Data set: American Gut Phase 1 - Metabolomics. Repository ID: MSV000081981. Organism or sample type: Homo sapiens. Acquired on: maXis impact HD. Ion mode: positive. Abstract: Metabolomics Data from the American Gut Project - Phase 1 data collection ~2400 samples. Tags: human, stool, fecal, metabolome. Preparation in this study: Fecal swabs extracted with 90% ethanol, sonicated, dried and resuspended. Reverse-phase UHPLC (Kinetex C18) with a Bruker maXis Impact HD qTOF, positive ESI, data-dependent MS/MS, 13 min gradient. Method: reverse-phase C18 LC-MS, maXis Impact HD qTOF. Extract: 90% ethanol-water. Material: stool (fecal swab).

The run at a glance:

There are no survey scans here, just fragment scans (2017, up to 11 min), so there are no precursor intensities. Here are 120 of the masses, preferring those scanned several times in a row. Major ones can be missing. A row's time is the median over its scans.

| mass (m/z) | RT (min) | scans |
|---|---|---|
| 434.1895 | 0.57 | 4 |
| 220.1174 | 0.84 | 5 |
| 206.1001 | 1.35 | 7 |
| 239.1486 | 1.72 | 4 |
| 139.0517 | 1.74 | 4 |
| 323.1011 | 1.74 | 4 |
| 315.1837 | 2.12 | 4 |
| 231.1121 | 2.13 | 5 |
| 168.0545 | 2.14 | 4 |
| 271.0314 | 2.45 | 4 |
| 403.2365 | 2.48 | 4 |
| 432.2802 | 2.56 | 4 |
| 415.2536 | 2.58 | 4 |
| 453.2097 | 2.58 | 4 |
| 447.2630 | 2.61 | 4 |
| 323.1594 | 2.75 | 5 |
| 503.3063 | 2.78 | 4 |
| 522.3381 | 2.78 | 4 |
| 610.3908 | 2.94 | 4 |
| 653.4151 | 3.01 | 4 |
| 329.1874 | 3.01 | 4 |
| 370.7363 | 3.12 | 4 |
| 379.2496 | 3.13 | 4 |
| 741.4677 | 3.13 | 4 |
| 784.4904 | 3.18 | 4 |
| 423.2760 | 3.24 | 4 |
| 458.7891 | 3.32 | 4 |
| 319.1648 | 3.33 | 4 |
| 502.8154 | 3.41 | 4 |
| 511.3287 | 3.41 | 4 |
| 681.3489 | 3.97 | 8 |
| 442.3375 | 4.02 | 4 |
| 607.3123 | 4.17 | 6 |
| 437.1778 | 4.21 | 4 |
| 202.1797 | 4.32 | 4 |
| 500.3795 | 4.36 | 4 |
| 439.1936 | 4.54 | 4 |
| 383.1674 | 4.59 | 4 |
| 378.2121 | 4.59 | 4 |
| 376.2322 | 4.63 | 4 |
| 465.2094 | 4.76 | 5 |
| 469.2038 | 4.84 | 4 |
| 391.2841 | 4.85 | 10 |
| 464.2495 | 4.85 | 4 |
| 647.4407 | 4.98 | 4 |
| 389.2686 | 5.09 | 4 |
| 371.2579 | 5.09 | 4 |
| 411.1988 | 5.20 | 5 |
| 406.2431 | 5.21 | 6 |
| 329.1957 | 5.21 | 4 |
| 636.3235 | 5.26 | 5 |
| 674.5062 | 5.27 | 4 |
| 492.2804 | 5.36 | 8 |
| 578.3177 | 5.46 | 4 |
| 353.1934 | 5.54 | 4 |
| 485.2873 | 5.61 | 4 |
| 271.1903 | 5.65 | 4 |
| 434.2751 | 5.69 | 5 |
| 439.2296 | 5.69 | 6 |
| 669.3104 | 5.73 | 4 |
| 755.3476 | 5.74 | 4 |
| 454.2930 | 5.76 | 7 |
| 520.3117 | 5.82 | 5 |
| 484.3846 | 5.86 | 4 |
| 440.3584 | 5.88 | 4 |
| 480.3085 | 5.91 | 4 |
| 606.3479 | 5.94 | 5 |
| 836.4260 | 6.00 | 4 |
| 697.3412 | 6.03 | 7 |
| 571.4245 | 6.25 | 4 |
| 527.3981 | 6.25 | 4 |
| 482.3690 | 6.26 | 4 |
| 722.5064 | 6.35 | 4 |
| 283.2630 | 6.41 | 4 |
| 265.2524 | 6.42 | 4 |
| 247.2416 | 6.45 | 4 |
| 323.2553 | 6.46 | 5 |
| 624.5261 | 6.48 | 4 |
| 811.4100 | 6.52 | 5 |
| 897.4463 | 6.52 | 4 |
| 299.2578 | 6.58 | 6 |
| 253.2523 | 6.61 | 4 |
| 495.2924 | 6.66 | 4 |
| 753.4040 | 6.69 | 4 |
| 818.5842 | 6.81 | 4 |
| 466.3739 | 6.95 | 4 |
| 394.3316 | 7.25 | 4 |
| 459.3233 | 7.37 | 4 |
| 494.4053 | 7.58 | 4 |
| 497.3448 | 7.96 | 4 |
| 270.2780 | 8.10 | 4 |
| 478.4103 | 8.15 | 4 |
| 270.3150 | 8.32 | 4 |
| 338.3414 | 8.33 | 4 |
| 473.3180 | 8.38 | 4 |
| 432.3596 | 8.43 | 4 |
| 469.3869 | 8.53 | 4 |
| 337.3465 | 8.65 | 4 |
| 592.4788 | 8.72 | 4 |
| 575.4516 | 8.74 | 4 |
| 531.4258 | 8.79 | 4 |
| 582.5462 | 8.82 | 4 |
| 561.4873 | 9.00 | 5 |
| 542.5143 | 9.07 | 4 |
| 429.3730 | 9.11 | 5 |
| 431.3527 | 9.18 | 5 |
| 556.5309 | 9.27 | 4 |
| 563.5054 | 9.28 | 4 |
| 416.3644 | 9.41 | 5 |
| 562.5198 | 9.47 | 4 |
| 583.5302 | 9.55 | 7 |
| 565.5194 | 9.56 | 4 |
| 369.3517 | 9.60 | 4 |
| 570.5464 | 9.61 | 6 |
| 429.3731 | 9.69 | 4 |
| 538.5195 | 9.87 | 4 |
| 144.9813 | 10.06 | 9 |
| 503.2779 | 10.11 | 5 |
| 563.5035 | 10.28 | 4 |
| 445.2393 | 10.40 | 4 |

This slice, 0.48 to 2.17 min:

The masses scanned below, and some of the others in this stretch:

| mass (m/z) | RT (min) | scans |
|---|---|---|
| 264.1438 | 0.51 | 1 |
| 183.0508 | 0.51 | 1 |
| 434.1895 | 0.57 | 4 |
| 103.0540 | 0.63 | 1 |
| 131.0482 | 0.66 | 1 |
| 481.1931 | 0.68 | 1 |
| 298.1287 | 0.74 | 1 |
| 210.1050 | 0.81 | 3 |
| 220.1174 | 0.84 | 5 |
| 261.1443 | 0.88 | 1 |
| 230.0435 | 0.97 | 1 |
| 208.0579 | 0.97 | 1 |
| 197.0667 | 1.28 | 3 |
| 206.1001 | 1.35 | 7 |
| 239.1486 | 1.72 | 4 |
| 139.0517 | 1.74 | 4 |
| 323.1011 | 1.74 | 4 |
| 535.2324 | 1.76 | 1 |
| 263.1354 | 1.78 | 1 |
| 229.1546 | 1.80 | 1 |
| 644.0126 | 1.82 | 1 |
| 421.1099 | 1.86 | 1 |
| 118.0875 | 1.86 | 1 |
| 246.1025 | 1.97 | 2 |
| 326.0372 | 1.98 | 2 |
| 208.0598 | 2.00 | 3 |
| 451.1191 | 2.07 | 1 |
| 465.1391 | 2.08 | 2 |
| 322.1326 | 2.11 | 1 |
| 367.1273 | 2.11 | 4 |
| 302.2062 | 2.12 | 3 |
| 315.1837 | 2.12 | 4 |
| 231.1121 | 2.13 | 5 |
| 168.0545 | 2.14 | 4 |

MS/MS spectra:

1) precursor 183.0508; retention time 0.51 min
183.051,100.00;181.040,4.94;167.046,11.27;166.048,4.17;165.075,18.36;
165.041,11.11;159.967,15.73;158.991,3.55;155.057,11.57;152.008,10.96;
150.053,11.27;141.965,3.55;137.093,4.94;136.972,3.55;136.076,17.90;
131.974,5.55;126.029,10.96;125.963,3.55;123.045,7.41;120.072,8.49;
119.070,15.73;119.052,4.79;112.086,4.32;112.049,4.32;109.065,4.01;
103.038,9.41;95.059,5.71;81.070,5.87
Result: Tentative composition C6H7N4O3+. This scan alone may not settle the call.

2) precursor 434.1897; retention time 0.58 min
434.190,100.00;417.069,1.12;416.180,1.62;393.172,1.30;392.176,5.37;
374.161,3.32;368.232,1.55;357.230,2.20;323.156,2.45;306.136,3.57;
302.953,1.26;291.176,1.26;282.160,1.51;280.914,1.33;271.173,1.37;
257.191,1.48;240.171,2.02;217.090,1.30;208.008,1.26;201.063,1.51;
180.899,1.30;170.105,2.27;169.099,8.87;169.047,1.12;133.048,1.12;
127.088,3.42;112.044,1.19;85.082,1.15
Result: Formula only (level 4): C22H25F2N3O4, [M+H]+.
Annotated peaks: 169.047: C6H7N3O3+• | 169.099: C5H14FN2O3+ | 257.191: C18H25O+ (loss of C4HF2N3O3) | 291.176: C18H24FO2+ (loss of C4H2FN3O2) | 374.161: C20H23FN2O4+• | 392.176: C20H24F2N3O3+ (loss of C2H2O) | 393.172: C21H25F2NO4+• | 434.190: C22H26F2N3O4+ (precursor)

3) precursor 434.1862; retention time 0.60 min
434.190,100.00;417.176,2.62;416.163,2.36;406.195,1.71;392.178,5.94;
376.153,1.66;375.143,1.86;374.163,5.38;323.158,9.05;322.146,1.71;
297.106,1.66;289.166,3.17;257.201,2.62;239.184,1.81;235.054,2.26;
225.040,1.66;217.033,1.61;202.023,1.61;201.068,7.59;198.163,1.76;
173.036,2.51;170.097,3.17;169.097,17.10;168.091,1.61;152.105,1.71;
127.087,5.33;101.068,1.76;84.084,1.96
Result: Small ions: 170.097 C12H12N+, 127.087 C6H11N2O+.

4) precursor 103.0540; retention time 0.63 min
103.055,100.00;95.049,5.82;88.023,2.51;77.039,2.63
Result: Composition C8H7+; not identified further. This scan alone may not settle the call.

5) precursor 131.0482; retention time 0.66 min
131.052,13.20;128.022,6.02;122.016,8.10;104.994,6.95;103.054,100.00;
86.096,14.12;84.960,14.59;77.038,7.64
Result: Small ions: 103.054 C8H7+, 77.038 C6H5+.

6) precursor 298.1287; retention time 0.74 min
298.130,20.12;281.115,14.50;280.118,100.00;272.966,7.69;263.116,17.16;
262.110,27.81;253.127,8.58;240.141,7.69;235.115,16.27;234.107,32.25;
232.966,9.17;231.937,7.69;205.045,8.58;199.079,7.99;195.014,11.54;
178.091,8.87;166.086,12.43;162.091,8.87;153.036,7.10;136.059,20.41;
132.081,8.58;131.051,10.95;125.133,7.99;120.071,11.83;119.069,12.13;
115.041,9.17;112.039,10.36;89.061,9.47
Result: Composition C14H20NO6+; not identified further. This scan alone may not settle the call.

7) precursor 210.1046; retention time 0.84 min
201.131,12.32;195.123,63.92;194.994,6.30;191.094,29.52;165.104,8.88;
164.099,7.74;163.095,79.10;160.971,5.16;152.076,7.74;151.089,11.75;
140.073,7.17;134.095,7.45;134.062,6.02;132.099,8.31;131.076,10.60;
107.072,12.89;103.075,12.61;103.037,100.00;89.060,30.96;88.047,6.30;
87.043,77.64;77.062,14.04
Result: No annotation.

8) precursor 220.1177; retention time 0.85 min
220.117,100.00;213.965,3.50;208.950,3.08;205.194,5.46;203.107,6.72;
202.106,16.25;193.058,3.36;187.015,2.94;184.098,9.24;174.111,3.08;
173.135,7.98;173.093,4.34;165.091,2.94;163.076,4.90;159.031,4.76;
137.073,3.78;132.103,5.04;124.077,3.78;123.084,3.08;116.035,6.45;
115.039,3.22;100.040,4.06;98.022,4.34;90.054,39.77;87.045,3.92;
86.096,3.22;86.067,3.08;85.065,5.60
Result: [M+H]+ of C9H17NO5; best candidate, uncertain: pantothenic acid, CC(C)(CO)C(O)C(=O)NCCC(=O)O.

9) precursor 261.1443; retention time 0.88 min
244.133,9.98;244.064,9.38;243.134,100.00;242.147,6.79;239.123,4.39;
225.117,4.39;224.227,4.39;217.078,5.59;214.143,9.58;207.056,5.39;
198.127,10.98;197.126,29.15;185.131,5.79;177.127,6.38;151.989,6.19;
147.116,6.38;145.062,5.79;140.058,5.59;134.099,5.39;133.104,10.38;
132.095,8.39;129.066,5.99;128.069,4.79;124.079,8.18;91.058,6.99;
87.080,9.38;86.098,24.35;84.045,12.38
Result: Tentatively gamma-Glutamylleucine, CC(C)CC(NC(=O)CCC(N)C(=O)O)C(=O)O or a related isomer (C11H20N2O5, [M+H]+). Confidence 0.65. Class: Carboxylic acids and derivatives.
Ranked candidates for C11H20N2O5 [M+H]+: 43% gamma-Glutamylleucine, CC(C)CC(NC(=O)CCC(N)C(=O)O)C(=O)O | 57% not listed
Annotated peaks: 84.045: C4H6NO+ (loss of C7H15NO4) | 87.080: C5H11O+ (loss of C6H10N2O4) | 129.066: C5H9N2O2+ (loss of C6H12O3) | 243.134: C11H19N2O4+ (loss of H2O)

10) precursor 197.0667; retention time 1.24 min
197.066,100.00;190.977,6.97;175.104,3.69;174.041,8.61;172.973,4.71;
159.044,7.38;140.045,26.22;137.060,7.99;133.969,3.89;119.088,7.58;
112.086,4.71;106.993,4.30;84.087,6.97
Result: C7H9N4O3+; most likely C7H8N4O3 as [M+H]+. No structure assigned.

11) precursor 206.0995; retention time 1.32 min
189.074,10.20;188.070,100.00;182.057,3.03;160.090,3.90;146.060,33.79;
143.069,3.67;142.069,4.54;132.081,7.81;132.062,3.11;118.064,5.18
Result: Small ions: 132.081 C9H10N+, 118.064 C8H8N+.

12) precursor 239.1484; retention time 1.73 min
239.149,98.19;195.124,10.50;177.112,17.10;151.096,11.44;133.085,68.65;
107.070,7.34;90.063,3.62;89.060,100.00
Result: [M+H]+ of C10H22O6, probably pentaethylene glycol, OCCOCCOCCOCCOCCO. Confidence 0.75. Class: Organooxygen compounds.
Ranked candidates for C10H22O6 [M+H]+: 75% pentaethylene glycol, OCCOCCOCCOCCOCCO | 25% not listed
Annotated peaks: 89.060: C4H9O2+ (loss of C6H14O4) | 107.070: C4H11O3+ (loss of C6H12O3) | 151.096: C6H15O4+ (loss of C4H8O2) | 177.112: C8H17O4+ (loss of C2H6O2) | 239.149: C10H23O6+ (precursor)

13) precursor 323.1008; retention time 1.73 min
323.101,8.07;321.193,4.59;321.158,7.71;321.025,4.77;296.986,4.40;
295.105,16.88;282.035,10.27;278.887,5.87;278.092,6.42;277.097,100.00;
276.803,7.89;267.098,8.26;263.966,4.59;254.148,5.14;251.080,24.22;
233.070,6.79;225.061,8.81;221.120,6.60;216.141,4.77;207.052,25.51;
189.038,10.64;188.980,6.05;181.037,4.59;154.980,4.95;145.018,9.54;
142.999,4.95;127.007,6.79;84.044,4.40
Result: Tentative composition C18H15N2O4+. This scan alone may not settle the call. Confidence 0.71.
Annotated peaks: 84.044: C4H6NO+ | 207.052: C10H9NO4+• | 233.070: C15H9N2O+ (loss of C3H6O3) | 251.080: C15H11N2O2+ (loss of C3H4O2) | 277.097: C17H13N2O2+ (loss of CH2O2) | 323.101: C18H15N2O4+ (precursor)

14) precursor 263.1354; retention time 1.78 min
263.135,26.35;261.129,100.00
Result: Tentative composition C12H20N2NaO3+. Another ion of the same compound would help confirm this.

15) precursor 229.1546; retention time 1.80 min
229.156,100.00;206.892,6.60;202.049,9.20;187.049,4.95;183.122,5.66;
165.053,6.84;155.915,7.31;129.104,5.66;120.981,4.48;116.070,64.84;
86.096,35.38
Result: C11H21N2O3+; most likely C11H20N2O3 as [M+H]+. No structure assigned. Confidence 0.92. Class: Carboxylic acids and derivatives. This scan alone may not settle the call.
Ranked candidates for C11H20N2O3 [M+H]+: 11% Leucylproline, CC(C)CC(N)C(=O)N1CCCC1C(=O)O | 10% H-Ile-Pro-OH, CCC(C)C(N)C(=O)N1CCCC1C(=O)O | 79% not listed
Annotated peaks: 86.096: C5H12N+ (loss of C6H9NO3) | 116.070: C5H10NO2+ (loss of C6H11NO) | 229.156: C11H21N2O3+ (precursor)

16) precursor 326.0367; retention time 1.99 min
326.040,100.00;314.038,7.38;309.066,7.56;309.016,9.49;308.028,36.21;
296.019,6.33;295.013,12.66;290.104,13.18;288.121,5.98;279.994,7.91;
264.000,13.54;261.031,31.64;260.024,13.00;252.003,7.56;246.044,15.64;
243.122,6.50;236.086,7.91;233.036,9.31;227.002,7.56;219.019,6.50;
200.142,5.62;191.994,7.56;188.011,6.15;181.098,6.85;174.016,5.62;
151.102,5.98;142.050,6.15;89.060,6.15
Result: Mass differences fit C2H6O to 279.994. Small ions: 89.060 C4H9O2+. Possible markers: 89.060 (polyethylene glycol unit).

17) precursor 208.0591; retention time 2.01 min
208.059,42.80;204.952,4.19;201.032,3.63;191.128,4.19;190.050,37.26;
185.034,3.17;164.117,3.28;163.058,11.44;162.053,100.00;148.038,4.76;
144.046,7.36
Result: Composition C10H10NO4+; not identified further. This scan alone may not settle the call.

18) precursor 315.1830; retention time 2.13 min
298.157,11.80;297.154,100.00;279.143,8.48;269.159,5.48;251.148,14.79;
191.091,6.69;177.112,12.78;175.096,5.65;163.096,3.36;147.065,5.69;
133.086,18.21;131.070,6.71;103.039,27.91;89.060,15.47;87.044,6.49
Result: Likely magnesium adduct ion: MgC15H31O3S+. Confidence 0.50.

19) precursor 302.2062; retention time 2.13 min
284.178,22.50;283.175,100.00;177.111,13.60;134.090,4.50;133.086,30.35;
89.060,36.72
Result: Likely magnesium adduct ion: MgC16H31O2Na+. Confidence 0.53.

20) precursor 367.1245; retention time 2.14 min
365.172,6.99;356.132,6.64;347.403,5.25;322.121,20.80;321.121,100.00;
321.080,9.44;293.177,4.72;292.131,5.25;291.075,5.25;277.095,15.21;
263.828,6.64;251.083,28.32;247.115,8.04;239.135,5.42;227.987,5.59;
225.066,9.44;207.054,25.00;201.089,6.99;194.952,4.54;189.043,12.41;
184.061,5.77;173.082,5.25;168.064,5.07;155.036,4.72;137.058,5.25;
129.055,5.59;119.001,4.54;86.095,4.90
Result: C18H18F3N2O3+; most likely C18H17F3N2O3 as [M+H]+. No structure assigned. This scan alone may not settle the call. Confidence 0.79.
Ranked candidates for C18H17F3N2O3 [M+H]+: 25% Ridogrel, O=C(O)CCCCON=C(c1cccnc1)c1cccc(C(F)(F)F)c1 | 75% not listed
Annotated peaks: 129.055: C6H9O3+ | 137.058: C6H8F3+ | 168.064: C6H9F3NO+ (loss of C12H9NO2) | 189.043: C10H7NO3+• | 201.089: C11H12F3+ (loss of C7H6N2O3) | 251.083: C12H12FN2O3+ (loss of C6H6F2) | 277.095: C15H12F3N2+ (loss of C3H6O3) | 291.075: C15H10F3N2O+ (loss of C3H8O2) | 292.131: C17H17F3N+ (loss of CHNO3) | 321.121: C17H16F3N2O+ (loss of CH2O2)

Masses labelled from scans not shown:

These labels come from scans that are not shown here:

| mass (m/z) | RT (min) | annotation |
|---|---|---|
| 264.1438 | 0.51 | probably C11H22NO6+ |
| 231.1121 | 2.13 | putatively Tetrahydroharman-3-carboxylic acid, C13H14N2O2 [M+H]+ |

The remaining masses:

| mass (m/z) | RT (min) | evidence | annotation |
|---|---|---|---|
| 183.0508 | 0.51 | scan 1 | tentatively C6H7N4O3+ |
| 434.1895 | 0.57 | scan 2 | probably C22H25F2N3O4 [M+H]+ |
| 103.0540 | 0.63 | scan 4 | probably C8H7+ |
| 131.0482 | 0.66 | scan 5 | unassigned |
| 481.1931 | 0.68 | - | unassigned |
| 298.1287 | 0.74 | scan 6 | probably C14H20NO6+ |
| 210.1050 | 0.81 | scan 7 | unassigned |
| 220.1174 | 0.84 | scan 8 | tentatively pantothenic acid, C9H17NO5 [M+H]+ |
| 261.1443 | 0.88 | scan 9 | tentatively gamma-Glutamylleucine or an isomer, C11H20N2O5 [M+H]+ |
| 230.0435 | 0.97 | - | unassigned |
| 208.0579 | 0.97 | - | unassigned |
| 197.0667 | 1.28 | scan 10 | probably C7H8N4O3 [M+H]+ |
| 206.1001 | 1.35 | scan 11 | unassigned |
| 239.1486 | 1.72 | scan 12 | likely pentaethylene glycol, C10H22O6 [M+H]+, usually a lab contaminant |
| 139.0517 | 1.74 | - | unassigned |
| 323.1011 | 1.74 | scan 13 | tentatively C18H15N2O4+ |
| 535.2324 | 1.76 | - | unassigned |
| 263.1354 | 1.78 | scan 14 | tentatively C12H20N2NaO3+ |
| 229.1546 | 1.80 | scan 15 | probably C11H20N2O3 [M+H]+ |
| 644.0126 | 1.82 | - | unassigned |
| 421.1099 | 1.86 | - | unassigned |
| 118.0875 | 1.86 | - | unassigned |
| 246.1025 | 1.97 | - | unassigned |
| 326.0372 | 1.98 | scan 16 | unassigned |
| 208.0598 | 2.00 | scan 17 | probably C10H10NO4+ |
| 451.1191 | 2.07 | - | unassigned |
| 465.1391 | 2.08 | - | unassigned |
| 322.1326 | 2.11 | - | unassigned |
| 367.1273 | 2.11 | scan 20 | probably C18H17F3N2O3 [M+H]+ |
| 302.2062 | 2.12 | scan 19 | probably a magnesium adduct ion |
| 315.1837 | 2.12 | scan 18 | probably a magnesium adduct ion |
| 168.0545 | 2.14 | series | probably an ethoxylated polymer, in a series 44.026 Da apart in neutral mass |